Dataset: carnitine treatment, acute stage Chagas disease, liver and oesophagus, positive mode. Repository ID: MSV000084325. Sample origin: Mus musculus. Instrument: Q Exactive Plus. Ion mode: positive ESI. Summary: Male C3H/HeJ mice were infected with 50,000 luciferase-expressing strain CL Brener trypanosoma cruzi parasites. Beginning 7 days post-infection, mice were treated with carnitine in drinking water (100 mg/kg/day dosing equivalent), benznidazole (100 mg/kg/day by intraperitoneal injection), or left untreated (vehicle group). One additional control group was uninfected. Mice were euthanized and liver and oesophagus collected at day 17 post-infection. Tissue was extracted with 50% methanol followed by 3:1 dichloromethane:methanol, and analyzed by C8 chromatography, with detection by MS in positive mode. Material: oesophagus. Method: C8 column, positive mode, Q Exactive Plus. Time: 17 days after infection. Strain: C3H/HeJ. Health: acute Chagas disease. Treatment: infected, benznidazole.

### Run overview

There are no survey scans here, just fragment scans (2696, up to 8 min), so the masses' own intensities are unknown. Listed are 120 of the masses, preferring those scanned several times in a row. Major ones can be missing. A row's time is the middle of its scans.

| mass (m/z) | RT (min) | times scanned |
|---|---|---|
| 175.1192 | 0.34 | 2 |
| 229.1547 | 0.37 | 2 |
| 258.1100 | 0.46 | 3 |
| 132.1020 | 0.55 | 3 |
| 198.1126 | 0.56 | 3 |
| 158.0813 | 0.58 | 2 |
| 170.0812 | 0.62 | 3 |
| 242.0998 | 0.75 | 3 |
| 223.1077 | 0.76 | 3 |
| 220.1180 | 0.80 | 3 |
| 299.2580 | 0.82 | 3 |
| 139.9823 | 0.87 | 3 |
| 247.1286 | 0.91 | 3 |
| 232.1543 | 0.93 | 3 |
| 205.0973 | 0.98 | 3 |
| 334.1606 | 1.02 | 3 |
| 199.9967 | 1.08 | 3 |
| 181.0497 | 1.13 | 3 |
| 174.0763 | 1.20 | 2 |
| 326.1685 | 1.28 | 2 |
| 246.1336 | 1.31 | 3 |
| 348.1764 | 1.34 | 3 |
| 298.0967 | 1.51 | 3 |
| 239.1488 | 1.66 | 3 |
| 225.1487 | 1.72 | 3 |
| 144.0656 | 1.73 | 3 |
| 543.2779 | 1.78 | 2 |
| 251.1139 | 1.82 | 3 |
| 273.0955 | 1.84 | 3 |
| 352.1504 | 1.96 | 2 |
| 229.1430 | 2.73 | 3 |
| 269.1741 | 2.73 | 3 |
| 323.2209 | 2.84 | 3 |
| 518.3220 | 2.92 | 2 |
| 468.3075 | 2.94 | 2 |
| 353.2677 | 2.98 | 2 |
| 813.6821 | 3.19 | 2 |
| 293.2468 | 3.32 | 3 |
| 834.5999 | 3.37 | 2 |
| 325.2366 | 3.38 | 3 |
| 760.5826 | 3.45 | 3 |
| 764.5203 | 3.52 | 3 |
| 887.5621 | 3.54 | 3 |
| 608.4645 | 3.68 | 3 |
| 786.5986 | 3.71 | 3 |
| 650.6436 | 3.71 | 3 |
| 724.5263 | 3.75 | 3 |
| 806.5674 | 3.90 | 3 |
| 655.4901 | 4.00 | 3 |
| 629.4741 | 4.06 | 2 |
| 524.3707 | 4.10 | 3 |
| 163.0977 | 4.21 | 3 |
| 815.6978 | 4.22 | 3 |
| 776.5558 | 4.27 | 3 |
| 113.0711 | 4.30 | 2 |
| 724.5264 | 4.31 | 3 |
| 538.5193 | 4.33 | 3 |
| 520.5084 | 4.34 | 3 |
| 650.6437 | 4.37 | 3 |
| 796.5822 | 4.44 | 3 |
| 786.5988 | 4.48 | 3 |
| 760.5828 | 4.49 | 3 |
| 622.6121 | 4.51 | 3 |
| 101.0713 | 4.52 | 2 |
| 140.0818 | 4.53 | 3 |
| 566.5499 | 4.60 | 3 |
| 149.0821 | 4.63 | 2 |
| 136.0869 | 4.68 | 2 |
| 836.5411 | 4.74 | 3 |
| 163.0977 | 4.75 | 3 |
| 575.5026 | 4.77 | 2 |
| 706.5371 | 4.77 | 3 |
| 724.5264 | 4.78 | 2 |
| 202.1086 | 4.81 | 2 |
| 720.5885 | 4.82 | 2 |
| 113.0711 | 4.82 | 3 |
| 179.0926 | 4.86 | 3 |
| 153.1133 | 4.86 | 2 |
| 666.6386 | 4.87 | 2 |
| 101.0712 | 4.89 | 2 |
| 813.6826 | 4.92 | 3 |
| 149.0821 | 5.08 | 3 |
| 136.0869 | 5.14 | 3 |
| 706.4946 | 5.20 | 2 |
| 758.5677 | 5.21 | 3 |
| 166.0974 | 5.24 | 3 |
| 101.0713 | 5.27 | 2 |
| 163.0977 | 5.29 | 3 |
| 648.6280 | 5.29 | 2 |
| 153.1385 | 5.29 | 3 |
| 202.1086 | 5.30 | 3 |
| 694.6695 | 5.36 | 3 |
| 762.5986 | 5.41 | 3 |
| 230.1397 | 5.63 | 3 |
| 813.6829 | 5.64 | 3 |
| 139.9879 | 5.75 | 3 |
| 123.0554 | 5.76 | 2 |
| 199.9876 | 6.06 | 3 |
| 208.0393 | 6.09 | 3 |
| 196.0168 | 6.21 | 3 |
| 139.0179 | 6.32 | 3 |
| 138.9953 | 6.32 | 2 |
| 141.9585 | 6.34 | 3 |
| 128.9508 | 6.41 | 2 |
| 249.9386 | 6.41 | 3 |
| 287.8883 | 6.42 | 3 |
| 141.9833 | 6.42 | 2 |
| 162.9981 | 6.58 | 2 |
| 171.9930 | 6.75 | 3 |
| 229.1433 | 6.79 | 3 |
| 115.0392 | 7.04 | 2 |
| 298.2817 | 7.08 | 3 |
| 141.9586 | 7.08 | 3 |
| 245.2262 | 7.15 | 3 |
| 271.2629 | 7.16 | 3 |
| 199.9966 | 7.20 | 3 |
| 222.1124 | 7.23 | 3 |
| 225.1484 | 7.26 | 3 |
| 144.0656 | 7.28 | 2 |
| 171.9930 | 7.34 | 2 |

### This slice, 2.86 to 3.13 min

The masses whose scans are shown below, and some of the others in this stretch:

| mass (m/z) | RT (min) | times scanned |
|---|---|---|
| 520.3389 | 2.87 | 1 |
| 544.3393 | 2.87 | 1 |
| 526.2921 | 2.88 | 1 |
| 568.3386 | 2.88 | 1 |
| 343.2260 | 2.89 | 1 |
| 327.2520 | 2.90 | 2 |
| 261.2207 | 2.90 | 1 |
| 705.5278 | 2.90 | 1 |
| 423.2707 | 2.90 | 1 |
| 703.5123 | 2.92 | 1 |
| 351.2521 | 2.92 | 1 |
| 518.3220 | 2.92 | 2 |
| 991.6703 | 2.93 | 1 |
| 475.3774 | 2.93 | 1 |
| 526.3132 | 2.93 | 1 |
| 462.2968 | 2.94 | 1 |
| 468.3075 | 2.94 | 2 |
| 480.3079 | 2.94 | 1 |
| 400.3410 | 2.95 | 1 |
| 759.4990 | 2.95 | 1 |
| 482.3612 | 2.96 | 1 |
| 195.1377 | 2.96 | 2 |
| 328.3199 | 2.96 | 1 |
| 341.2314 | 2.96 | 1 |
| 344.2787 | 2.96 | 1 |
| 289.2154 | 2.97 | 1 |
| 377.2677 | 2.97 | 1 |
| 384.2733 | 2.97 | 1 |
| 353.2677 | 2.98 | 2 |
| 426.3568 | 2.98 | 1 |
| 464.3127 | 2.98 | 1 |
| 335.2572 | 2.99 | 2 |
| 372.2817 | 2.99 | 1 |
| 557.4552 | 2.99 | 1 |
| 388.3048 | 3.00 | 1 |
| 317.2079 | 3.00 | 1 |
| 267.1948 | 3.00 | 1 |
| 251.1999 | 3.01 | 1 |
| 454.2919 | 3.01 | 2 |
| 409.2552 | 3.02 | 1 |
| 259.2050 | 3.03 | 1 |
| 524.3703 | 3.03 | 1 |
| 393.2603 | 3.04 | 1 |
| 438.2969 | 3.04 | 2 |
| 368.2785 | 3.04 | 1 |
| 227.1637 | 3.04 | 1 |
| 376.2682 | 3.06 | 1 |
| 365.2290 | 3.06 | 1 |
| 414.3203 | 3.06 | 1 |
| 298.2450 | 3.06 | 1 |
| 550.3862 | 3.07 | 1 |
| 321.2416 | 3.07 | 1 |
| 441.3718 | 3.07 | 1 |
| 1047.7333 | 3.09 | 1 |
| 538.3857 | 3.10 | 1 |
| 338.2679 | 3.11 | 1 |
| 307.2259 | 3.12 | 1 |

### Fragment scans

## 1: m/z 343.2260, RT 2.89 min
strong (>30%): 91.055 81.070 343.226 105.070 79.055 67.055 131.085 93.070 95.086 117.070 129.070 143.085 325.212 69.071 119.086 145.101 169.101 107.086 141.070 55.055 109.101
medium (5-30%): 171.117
The ion is C22H31O3+. Confidence 1.00.
Fragment ions:
  343.226 = precursor
  171.117 = C13H15+
  169.101 = C13H13+
  145.101 = C11H13+
  143.085 = C11H11+
  141.070 = C11H9+
  131.085 = C10H11+
  129.070 = C10H9+
  119.086 = C9H11+
  117.070 = C9H9+
  109.101 = C8H13+
  107.086 = C8H11+
  105.070 = C8H9+
  95.086 = C7H11+
  93.070 = C7H9+
  91.055 = C7H7+
  81.070 = C6H9+
  79.055 = C6H7+
  69.071 = C5H9+
  67.055 = C5H7+
  55.055 = C4H7+

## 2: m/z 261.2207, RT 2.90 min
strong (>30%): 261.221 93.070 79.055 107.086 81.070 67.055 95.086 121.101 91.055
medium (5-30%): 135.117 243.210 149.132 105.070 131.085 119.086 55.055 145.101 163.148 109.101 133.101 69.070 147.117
The ion is C18H29O+. Confidence 1.00.
Fragment ions:
  261.221 = precursor
  243.210 = C18H27+ (loss of H2O)
  163.148 = C12H19+ (loss of C6H10O)
  149.132 = C11H17+
  147.117 = C11H15+
  145.101 = C11H13+
  135.117 = C10H15+
  133.101 = C10H13+
  131.085 = C10H11+
  119.086 = C9H11+
  109.101 = C8H13+
  107.086 = C8H11+
  105.070 = C8H9+
  95.086 = C7H11+
  93.070 = C7H9+
  91.055 = C7H7+
  81.070 = C6H9+
  79.055 = C6H7+
  69.070 = C5H9+
  67.055 = C5H7+
  55.055 = C4H7+

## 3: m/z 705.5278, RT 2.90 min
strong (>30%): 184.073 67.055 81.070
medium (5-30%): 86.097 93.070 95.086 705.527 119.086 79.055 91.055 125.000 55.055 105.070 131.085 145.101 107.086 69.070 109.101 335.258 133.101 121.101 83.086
Fragments with one fitting formula: 145.101 C11H13+, 133.101 C10H13+, 131.085 C10H11+, 119.086 C9H11+, 109.101 C8H13+, 107.086 C8H11+, 105.070 C8H9+, 95.086 C7H11+, 93.070 C7H9+, 91.055 C7H7+, 86.097 C5H12N+, 83.086 C6H11+, 81.070 C6H9+, 79.055 C6H7+, 69.070 C5H9+, 67.055 C5H7+, 55.055 C4H7+. Possible markers: 91.055 (benzyl or tropylium).

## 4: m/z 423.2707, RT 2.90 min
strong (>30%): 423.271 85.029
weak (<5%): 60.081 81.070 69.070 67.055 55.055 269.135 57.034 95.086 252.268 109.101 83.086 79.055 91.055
Fragments with one fitting formula: 85.029 C4H5O2+, 81.070 C6H9+, 69.070 C5H9+, 67.055 C5H7+, 60.081 C3H10N+, 55.055 C4H7+. Possible markers: 85.029 (the acylcarnitine marker).

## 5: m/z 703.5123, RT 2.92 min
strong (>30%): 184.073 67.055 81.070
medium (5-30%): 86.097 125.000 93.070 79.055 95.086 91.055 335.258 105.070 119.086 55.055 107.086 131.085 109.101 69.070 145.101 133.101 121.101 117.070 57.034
Fragments with one fitting formula: 145.101 C11H13+, 133.101 C10H13+, 131.085 C10H11+, 119.086 C9H11+, 117.070 C9H9+, 109.101 C8H13+, 107.086 C8H11+, 105.070 C8H9+, 95.086 C7H11+, 93.070 C7H9+, 91.055 C7H7+, 86.097 C5H12N+, 81.070 C6H9+, 79.055 C6H7+, 69.070 C5H9+, 67.055 C5H7+, 57.034 C3H5O+, 55.055 C4H7+. Possible markers: 91.055 (benzyl or tropylium).

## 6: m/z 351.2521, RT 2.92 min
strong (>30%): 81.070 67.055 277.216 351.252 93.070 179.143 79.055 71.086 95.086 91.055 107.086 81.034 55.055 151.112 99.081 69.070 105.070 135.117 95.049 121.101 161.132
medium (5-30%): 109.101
The ion is C21H35O4+. Confidence 1.00.
Fragment ions:
  351.252 = precursor
  179.143 = C12H19O+
  161.132 = C12H17+
  151.112 = C10H15O+
  135.117 = C10H15+
  109.101 = C8H13+
  107.086 = C8H11+
  105.070 = C8H9+
  99.081 = C6H11O+
  95.086 = C7H11+
  95.049 = C6H7O+
  93.070 = C7H9+
  91.055 = C7H7+
  81.070 = C6H9+
  81.034 = C5H5O+
  79.055 = C6H7+
  71.086 = C5H11+
  69.070 = C5H9+
  67.055 = C5H7+
  55.055 = C4H7+

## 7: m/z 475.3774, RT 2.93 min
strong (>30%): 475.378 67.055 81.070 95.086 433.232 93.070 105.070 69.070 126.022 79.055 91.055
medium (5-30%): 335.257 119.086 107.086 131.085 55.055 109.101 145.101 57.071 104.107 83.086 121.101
Fragments with one fitting formula: 145.101 C11H13+, 131.085 C10H11+, 119.086 C9H11+, 109.101 C8H13+, 107.086 C8H11+, 105.070 C8H9+, 104.107 C5H14NO+, 95.086 C7H11+, 93.070 C7H9+, 91.055 C7H7+, 83.086 C6H11+, 81.070 C6H9+, 79.055 C6H7+, 69.070 C5H9+, 67.055 C5H7+, 57.071 C4H9+, 55.055 C4H7+. Possible markers: 104.107 (choline), 91.055 (benzyl or tropylium).

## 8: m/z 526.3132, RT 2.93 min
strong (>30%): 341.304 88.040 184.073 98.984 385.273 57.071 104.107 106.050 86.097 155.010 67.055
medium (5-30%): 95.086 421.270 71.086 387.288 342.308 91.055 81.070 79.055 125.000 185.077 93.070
Tentatively the lipid LPS 18:0 (C24H48NO9P, [M+H]+). A better scan would help confirm this. Confidence 0.63.
Fragment ions:
  421.270 = C21H42O6P+
  385.273 = C18H42O6P+
  341.304 = C21H41O3+
  184.073 = C5H15NO4P+
  155.010 = C3H8O5P+
  125.000 = C2H6O4P+
  106.050 = C3H8NO3+
  104.107 = C5H14NO+
  98.984 = H4O4P+
  95.086 = C7H11+
  93.070 = C7H9+
  91.055 = C7H7+
  88.040 = C3H6NO2+
  86.097 = C5H12N+
  81.070 = C6H9+
  79.055 = C6H7+
  71.086 = C5H11+
  67.055 = C5H7+
  57.071 = C4H9+

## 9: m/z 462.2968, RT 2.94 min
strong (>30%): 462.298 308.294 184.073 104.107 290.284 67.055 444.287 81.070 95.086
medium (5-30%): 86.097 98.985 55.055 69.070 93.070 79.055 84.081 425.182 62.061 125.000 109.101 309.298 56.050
Tentative composition C23H45NO6P+. Another ion of the same compound would help confirm this. Confidence 0.88.
Fragment ions:
  462.298 = precursor
  444.287 = C23H43NO5P+ (loss of H2O)
  290.284 = C20H36N+
  184.073 = C5H15NO4P+
  125.000 = C2H6O4P+
  109.101 = C8H13+
  104.107 = C5H14NO+
  98.985 = H4O4P+
  95.086 = C7H11+
  93.070 = C7H9+
  86.097 = C5H12N+
  84.081 = C5H10N+
  81.070 = C6H9+
  79.055 = C6H7+
  69.070 = C5H9+
  67.055 = C5H7+
  62.061 = C2H8NO+
  56.050 = C3H6N+
  55.055 = C4H7+

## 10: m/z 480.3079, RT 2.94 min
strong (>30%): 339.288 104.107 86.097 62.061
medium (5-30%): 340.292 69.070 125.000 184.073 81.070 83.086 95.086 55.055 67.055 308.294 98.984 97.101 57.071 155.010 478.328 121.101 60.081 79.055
The ion is C23H47NO7P+. Confidence 1.00. Class: Glycerophospholipids.
Fragment ions:
  308.294 = C20H38NO+
  184.073 = C5H15NO4P+
  155.010 = C3H8O5P+
  125.000 = C2H6O4P+
  104.107 = C5H14NO+
  98.984 = H4O4P+
  97.101 = C7H13+
  95.086 = C7H11+
  86.097 = C5H12N+
  83.086 = C6H11+
  81.070 = C6H9+
  79.055 = C6H7+
  69.070 = C5H9+
  67.055 = C5H7+
  62.061 = C2H8NO+
  60.081 = C3H10N+
  57.071 = C4H9+
  55.055 = C4H7+

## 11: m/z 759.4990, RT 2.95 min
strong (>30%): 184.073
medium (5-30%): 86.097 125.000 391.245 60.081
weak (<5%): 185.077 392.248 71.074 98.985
Fragments with one fitting formula: 86.097 C5H12N+, 60.081 C3H10N+.

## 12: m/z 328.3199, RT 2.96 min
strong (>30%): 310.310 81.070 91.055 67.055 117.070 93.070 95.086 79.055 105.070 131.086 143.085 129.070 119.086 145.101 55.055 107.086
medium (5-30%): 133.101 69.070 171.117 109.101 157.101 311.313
Tentative composition C20H42NO2+. Confidence 0.55.
Fragment ions:
  310.310 = C20H40NO+ (loss of H2O)
  133.101 = C10H13+
  119.086 = C9H11+
  109.101 = C8H13+
  107.086 = C8H11+
  105.070 = C8H9+
  95.086 = C7H11+
  93.070 = C7H9+
  91.055 = C7H7+
  81.070 = C6H9+
  79.055 = C6H7+
  69.070 = C5H9+
  67.055 = C5H7+
  55.055 = C4H7+

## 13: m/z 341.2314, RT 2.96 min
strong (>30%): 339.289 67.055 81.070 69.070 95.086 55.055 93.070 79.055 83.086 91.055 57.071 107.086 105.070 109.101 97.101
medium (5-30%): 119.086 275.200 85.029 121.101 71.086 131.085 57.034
Ion C19H33O5+, likely [M+H]+ of C19H32O5; structure open. Confidence 0.78.
Fragment ions:
  131.085 = C10H11+
  119.086 = C9H11+
  109.101 = C8H13+
  107.086 = C8H11+
  105.070 = C8H9+
  97.101 = C7H13+
  95.086 = C7H11+
  93.070 = C7H9+
  91.055 = C7H7+
  85.029 = C4H5O2+
  83.086 = C6H11+
  81.070 = C6H9+
  79.055 = C6H7+
  71.086 = C5H11+
  69.070 = C5H9+
  67.055 = C5H7+
  57.071 = C4H9+
  57.034 = C3H5O+
  55.055 = C4H7+

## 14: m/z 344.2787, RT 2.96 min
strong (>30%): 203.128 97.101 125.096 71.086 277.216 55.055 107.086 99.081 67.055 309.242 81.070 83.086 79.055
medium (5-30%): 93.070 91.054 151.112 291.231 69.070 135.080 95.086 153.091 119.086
Ion C19H38NO4+, likely [M+NH4]+ of C19H34O4; structure open. Confidence 0.89. Class: Fatty Acyls.
Fragment ions:
  277.216 = C18H29O2+
  203.128 = C10H19O4+
  153.091 = C9H13O2+
  151.112 = C10H15O+
  135.080 = C9H11O+
  125.096 = C8H13O+
  119.086 = C9H11+
  107.086 = C8H11+
  99.081 = C6H11O+
  97.101 = C7H13+
  95.086 = C7H11+
  93.070 = C7H9+
  91.054 = C7H7+
  83.086 = C6H11+
  81.070 = C6H9+
  79.055 = C6H7+
  71.086 = C5H11+
  69.070 = C5H9+
  67.055 = C5H7+
  55.055 = C4H7+

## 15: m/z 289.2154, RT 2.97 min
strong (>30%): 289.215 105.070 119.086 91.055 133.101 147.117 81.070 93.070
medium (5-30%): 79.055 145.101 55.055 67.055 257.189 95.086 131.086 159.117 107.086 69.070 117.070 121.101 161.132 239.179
The ion is C19H29O2+. Confidence 1.00.
Fragment ions:
  289.215 = precursor
  257.189 = C18H25O+ (loss of CH4O)
  239.179 = C18H23+
  161.132 = C12H17+
  159.117 = C12H15+
  147.117 = C11H15+
  145.101 = C11H13+
  133.101 = C10H13+
  131.086 = C10H11+
  119.086 = C9H11+
  117.070 = C9H9+
  107.086 = C8H11+
  105.070 = C8H9+
  95.086 = C7H11+
  93.070 = C7H9+
  91.055 = C7H7+
  81.070 = C6H9+
  79.055 = C6H7+
  69.070 = C5H9+
  67.055 = C5H7+
  55.055 = C4H7+

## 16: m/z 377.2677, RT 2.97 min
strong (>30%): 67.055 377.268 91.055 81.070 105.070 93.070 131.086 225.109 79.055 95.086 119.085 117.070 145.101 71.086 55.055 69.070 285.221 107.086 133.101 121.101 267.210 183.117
Likely the lipid MG 20:5 (C23H36O4, [M+H]+). Confidence 0.74.
Fragment ions:
  377.268 = precursor
  285.221 = C20H29O+ (loss of C3H8O3)
  267.210 = C20H27+
  183.117 = C14H15+
  145.101 = C11H13+
  133.101 = C10H13+
  131.086 = C10H11+
  119.085 = C9H11+
  117.070 = C9H9+
  107.086 = C8H11+
  105.070 = C8H9+
  95.086 = C7H11+
  93.070 = C7H9+
  91.055 = C7H7+
  81.070 = C6H9+
  79.055 = C6H7+
  71.086 = C5H11+
  69.070 = C5H9+
  67.055 = C5H7+
  55.055 = C4H7+

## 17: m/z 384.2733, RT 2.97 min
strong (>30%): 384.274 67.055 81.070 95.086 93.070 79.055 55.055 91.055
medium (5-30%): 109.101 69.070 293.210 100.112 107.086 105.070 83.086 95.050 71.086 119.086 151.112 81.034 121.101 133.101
The ion is C21H38NO5+. Confidence 0.95.
Fragment ions:
  384.274 = precursor
  151.112 = C10H15O+
  133.101 = C10H13+
  119.086 = C9H11+
  109.101 = C8H13+
  107.086 = C8H11+
  105.070 = C8H9+
  95.086 = C7H11+
  95.050 = C6H7O+
  93.070 = C7H9+
  91.055 = C7H7+
  83.086 = C6H11+
  81.070 = C6H9+
  81.034 = C5H5O+
  79.055 = C6H7+
  71.086 = C5H11+
  69.070 = C5H9+
  67.055 = C5H7+
  55.055 = C4H7+

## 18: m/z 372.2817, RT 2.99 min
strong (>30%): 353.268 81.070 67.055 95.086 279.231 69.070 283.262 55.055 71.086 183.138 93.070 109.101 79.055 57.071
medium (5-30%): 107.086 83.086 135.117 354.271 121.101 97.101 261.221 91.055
Fragments with one fitting formula: 135.117 C10H15+, 109.101 C8H13+, 107.086 C8H11+, 97.101 C7H13+, 95.086 C7H11+, 93.070 C7H9+, 91.055 C7H7+, 83.086 C6H11+, 81.070 C6H9+, 79.055 C6H7+, 71.086 C5H11+, 69.070 C5H9+, 67.055 C5H7+, 57.071 C4H9+, 55.055 C4H7+. Possible markers: 91.055 (benzyl or tropylium).

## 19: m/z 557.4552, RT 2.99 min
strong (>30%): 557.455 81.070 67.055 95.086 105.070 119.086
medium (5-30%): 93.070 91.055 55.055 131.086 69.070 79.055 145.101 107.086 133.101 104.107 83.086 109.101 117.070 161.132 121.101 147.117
Fragments with one fitting formula: 161.132 C12H17+, 147.117 C11H15+, 145.101 C11H13+, 133.101 C10H13+, 131.086 C10H11+, 119.086 C9H11+, 117.070 C9H9+, 109.101 C8H13+, 107.086 C8H11+, 105.070 C8H9+, 104.107 C5H14NO+, 95.086 C7H11+, 93.070 C7H9+, 91.055 C7H7+, 83.086 C6H11+, 81.070 C6H9+, 79.055 C6H7+, 69.070 C5H9+, 67.055 C5H7+, 55.055 C4H7+. Possible markers: 104.107 (choline), 91.055 (benzyl or tropylium).

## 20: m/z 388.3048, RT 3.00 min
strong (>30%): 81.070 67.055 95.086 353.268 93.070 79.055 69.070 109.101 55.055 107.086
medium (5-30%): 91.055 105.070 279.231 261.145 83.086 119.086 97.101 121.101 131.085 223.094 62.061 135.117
The ion is C21H42NO5+. Confidence 1.00.
Fragment ions:
  279.231 = C18H31O2+
  135.117 = C10H15+
  131.085 = C10H11+
  119.086 = C9H11+
  109.101 = C8H13+
  107.086 = C8H11+
  105.070 = C8H9+
  97.101 = C7H13+
  95.086 = C7H11+
  93.070 = C7H9+
  91.055 = C7H7+
  83.086 = C6H11+
  81.070 = C6H9+
  79.055 = C6H7+
  69.070 = C5H9+
  67.055 = C5H7+
  55.055 = C4H7+

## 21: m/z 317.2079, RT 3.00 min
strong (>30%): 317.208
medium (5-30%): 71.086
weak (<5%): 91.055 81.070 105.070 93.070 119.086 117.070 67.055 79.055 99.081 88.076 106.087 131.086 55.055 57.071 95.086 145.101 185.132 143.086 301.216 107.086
Ranked ion formulas (unconfirmed): C15H29N2O5+ 0.08. Fragments with one fitting formula: 119.086 C9H11+, 117.070 C9H9+, 107.086 C8H11+, 106.087 C4H12NO2+, 105.070 C8H9+, 99.081 C6H11O+, 95.086 C7H11+, 93.070 C7H9+, 91.055 C7H7+, 88.076 C4H10NO+, 81.070 C6H9+, 79.055 C6H7+, 71.086 C5H11+, 67.055 C5H7+, 57.071 C4H9+, 55.055 C4H7+. Possible markers: 91.055 (benzyl or tropylium).

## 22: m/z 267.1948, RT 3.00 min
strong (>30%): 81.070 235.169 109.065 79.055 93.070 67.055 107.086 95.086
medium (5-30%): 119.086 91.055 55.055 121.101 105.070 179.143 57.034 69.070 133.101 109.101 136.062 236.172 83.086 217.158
Tentatively the lipid FA 15:3;O methyl ester (C16H26O3, [M+H]+). Confidence 0.57.
Fragment ions:
  235.169 = C15H23O2+ (loss of CH4O)
  179.143 = C12H19O+ (loss of C4H8O2)
  133.101 = C10H13+
  119.086 = C9H11+
  109.101 = C8H13+
  109.065 = C7H9O+
  107.086 = C8H11+
  105.070 = C8H9+
  95.086 = C7H11+
  93.070 = C7H9+
  91.055 = C7H7+
  83.086 = C6H11+
  81.070 = C6H9+
  79.055 = C6H7+
  69.070 = C5H9+
  67.055 = C5H7+
  57.034 = C3H5O+
  55.055 = C4H7+

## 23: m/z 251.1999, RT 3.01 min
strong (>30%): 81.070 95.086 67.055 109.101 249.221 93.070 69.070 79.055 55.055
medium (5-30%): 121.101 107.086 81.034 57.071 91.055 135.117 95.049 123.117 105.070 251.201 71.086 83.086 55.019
The ion is C16H27O2+. Confidence 1.00. Class: Fatty Acyls.
Fragment ions:
  251.201 = precursor
  135.117 = C10H15+
  123.117 = C9H15+
  109.101 = C8H13+
  107.086 = C8H11+
  105.070 = C8H9+
  95.086 = C7H11+
  95.049 = C6H7O+
  93.070 = C7H9+
  91.055 = C7H7+
  83.086 = C6H11+
  81.070 = C6H9+
  81.034 = C5H5O+
  79.055 = C6H7+
  71.086 = C5H11+
  69.070 = C5H9+
  67.055 = C5H7+
  57.071 = C4H9+
  55.055 = C4H7+
  55.019 = C3H3O+

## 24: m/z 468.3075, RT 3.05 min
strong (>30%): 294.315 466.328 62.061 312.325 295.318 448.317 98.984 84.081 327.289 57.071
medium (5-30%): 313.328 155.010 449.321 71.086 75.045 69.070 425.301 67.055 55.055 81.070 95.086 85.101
Lipid: LPE 17:0 (C22H46NO7P, [M+H]+).
Fragment ions:
  327.289 = C20H39O3+
  155.010 = C3H8O5P+
  98.984 = H4O4P+
  95.086 = C7H11+
  85.101 = C6H13+
  84.081 = C5H10N+
  81.070 = C6H9+
  75.045 = C3H7O2+
  71.086 = C5H11+
  69.070 = C5H9+
  67.055 = C5H7+
  62.061 = C2H8NO+
  57.071 = C4H9+
  55.055 = C4H7+

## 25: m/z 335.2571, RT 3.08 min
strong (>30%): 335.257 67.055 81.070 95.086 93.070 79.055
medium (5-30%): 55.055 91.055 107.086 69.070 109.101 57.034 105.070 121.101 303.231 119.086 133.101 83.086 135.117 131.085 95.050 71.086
The ion is C21H35O3+. Confidence 1.00.
Fragment ions:
  335.257 = precursor
  303.231 = C20H31O2+ (loss of CH4O)
  135.117 = C10H15+
  133.101 = C10H13+
  131.085 = C10H11+
  119.086 = C9H11+
  109.101 = C8H13+
  107.086 = C8H11+
  105.070 = C8H9+
  95.086 = C7H11+
  95.050 = C6H7O+
  93.070 = C7H9+
  91.055 = C7H7+
  83.086 = C6H11+
  81.070 = C6H9+
  79.055 = C6H7+
  71.086 = C5H11+
  69.070 = C5H9+
  67.055 = C5H7+
  57.034 = C3H5O+
  55.055 = C4H7+

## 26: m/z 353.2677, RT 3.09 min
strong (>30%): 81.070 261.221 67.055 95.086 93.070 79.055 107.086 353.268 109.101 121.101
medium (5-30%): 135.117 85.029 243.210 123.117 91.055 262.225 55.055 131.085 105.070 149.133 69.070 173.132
Lipid MG 18:3 (C21H36O4, [M+H]+); chains and positions are not fixed. Confidence 0.93.
Fragment ions:
  353.268 = precursor
  261.221 = C18H29O+ (loss of C3H8O3)
  173.132 = C13H17+
  149.133 = C11H17+
  135.117 = C10H15+
  131.085 = C10H11+
  123.117 = C9H15+
  109.101 = C8H13+
  107.086 = C8H11+
  105.070 = C8H9+
  95.086 = C7H11+
  93.070 = C7H9+
  91.055 = C7H7+
  85.029 = C4H5O2+
  81.070 = C6H9+
  79.055 = C6H7+
  69.070 = C5H9+
  67.055 = C5H7+
  55.055 = C4H7+

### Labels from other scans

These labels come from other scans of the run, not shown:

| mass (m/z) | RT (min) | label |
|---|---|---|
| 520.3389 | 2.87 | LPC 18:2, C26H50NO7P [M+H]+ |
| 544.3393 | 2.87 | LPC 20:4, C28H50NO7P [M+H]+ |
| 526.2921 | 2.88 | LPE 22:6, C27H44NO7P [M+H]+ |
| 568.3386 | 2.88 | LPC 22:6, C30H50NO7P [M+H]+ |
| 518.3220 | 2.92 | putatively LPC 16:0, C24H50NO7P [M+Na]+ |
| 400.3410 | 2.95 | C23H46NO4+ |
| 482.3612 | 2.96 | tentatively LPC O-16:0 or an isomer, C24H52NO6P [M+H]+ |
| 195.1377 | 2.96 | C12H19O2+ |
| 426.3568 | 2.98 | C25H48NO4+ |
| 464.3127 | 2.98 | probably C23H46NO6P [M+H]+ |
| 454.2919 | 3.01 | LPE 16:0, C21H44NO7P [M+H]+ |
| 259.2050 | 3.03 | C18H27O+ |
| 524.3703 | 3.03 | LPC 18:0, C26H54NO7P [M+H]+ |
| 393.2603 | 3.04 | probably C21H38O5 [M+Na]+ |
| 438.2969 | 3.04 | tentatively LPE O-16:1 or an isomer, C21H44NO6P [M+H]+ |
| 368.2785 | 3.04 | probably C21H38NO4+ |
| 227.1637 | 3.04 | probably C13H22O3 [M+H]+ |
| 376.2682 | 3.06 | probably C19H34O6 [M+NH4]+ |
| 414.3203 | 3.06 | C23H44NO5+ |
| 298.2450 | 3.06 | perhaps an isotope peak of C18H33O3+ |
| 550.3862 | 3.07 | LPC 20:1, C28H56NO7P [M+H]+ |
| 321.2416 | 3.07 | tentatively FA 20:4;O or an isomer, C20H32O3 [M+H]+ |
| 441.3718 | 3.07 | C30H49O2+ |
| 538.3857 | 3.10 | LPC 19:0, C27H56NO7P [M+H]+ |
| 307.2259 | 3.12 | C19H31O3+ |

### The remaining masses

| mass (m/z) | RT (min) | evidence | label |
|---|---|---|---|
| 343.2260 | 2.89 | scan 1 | C22H31O3+ |
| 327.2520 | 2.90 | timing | probably [M+H]+ of the molecule that gives 344.2787 (C19H34O4) |
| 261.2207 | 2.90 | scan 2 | C18H29O+ |
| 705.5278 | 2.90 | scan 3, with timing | probably [2M+H]+ of the molecule that gives 353.2677 (MG 18:3) |
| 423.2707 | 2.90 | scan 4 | unlabelled |
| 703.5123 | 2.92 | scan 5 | unlabelled |
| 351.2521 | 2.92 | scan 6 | C21H35O4+ |
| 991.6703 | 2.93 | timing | probably [2M+H]+ of the molecule that gives 518.3220 (putatively LPC 16:0) |
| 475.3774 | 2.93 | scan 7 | unlabelled |
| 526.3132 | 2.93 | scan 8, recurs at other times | tentatively LPS 18:0, C24H48NO9P [M+H]+ (perhaps background, or a peak's tail) |
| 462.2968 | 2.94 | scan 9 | tentatively C23H45NO6P+ |
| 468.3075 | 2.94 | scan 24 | LPE 17:0, C22H46NO7P [M+H]+ |
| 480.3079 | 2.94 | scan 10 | C23H47NO7P+ |
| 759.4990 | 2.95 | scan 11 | unlabelled |
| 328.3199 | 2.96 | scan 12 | tentatively C20H42NO2+ |
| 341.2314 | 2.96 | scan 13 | probably C19H32O5 [M+H]+ |
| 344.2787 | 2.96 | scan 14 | probably C19H34O4 [M+NH4]+ |
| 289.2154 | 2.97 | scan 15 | C19H29O2+ |
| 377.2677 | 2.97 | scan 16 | likely MG 20:5, C23H36O4 [M+H]+ |
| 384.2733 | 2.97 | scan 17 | C21H38NO5+ |
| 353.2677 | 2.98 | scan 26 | MG 18:3, C21H36O4 [M+H]+ |
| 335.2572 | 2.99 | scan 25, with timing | probably [M+H-H2O]+ of the molecule that gives 353.2677 (MG 18:3) |
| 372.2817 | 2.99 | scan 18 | unlabelled |
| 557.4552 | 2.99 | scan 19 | unlabelled |
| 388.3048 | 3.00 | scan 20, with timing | probably [M+NH4]+ of the molecule that gives 393.2603 (C21H38O5) |
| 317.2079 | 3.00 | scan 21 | unlabelled |
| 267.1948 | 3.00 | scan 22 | tentatively FA 15:3;O methyl ester, C16H26O3 [M+H]+ |
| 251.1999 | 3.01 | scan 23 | C16H27O2+ |
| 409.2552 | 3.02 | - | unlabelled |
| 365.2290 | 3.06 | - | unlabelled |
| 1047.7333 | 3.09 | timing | probably [2M+H]+ of the molecule that gives 524.3703 (LPC 18:0) |
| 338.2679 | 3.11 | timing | probably [M+NH4]+ of the molecule that gives 321.2416 (tentatively FA 20:4;O or an isomer) |

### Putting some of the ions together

- At 2.92 min, 2 masses probably come from one molecule, putatively LPC 16:0 (C24H50NO7P): 518.3220 [M+Na]+ and 991.6703 [2M+H]+.
- At 2.96 min, 2 masses probably come from one molecule, C19H34O4: 344.2787 [M+NH4]+ and 327.2520 [M+H]+.
- At 2.98 min, 3 masses probably come from one molecule, MG 18:3 (C21H36O4): 353.2677 [M+H]+, 335.2572 [M+H-H2O]+ and 705.5278 [2M+H]+.
- At 3.03 min, 2 masses probably come from one molecule, LPC 18:0 (C26H54NO7P): 524.3703 [M+H]+ and 1047.7333 [2M+H]+.
- At 3.04 min, 2 masses probably come from one molecule, C21H38O5: 393.2603 [M+Na]+ and 388.3048 [M+NH4]+.
- At 3.07 min, 2 masses probably come from one molecule, tentatively FA 20:4;O or an isomer (C20H32O3): 321.2416 [M+H]+ and 338.2679 [M+NH4]+.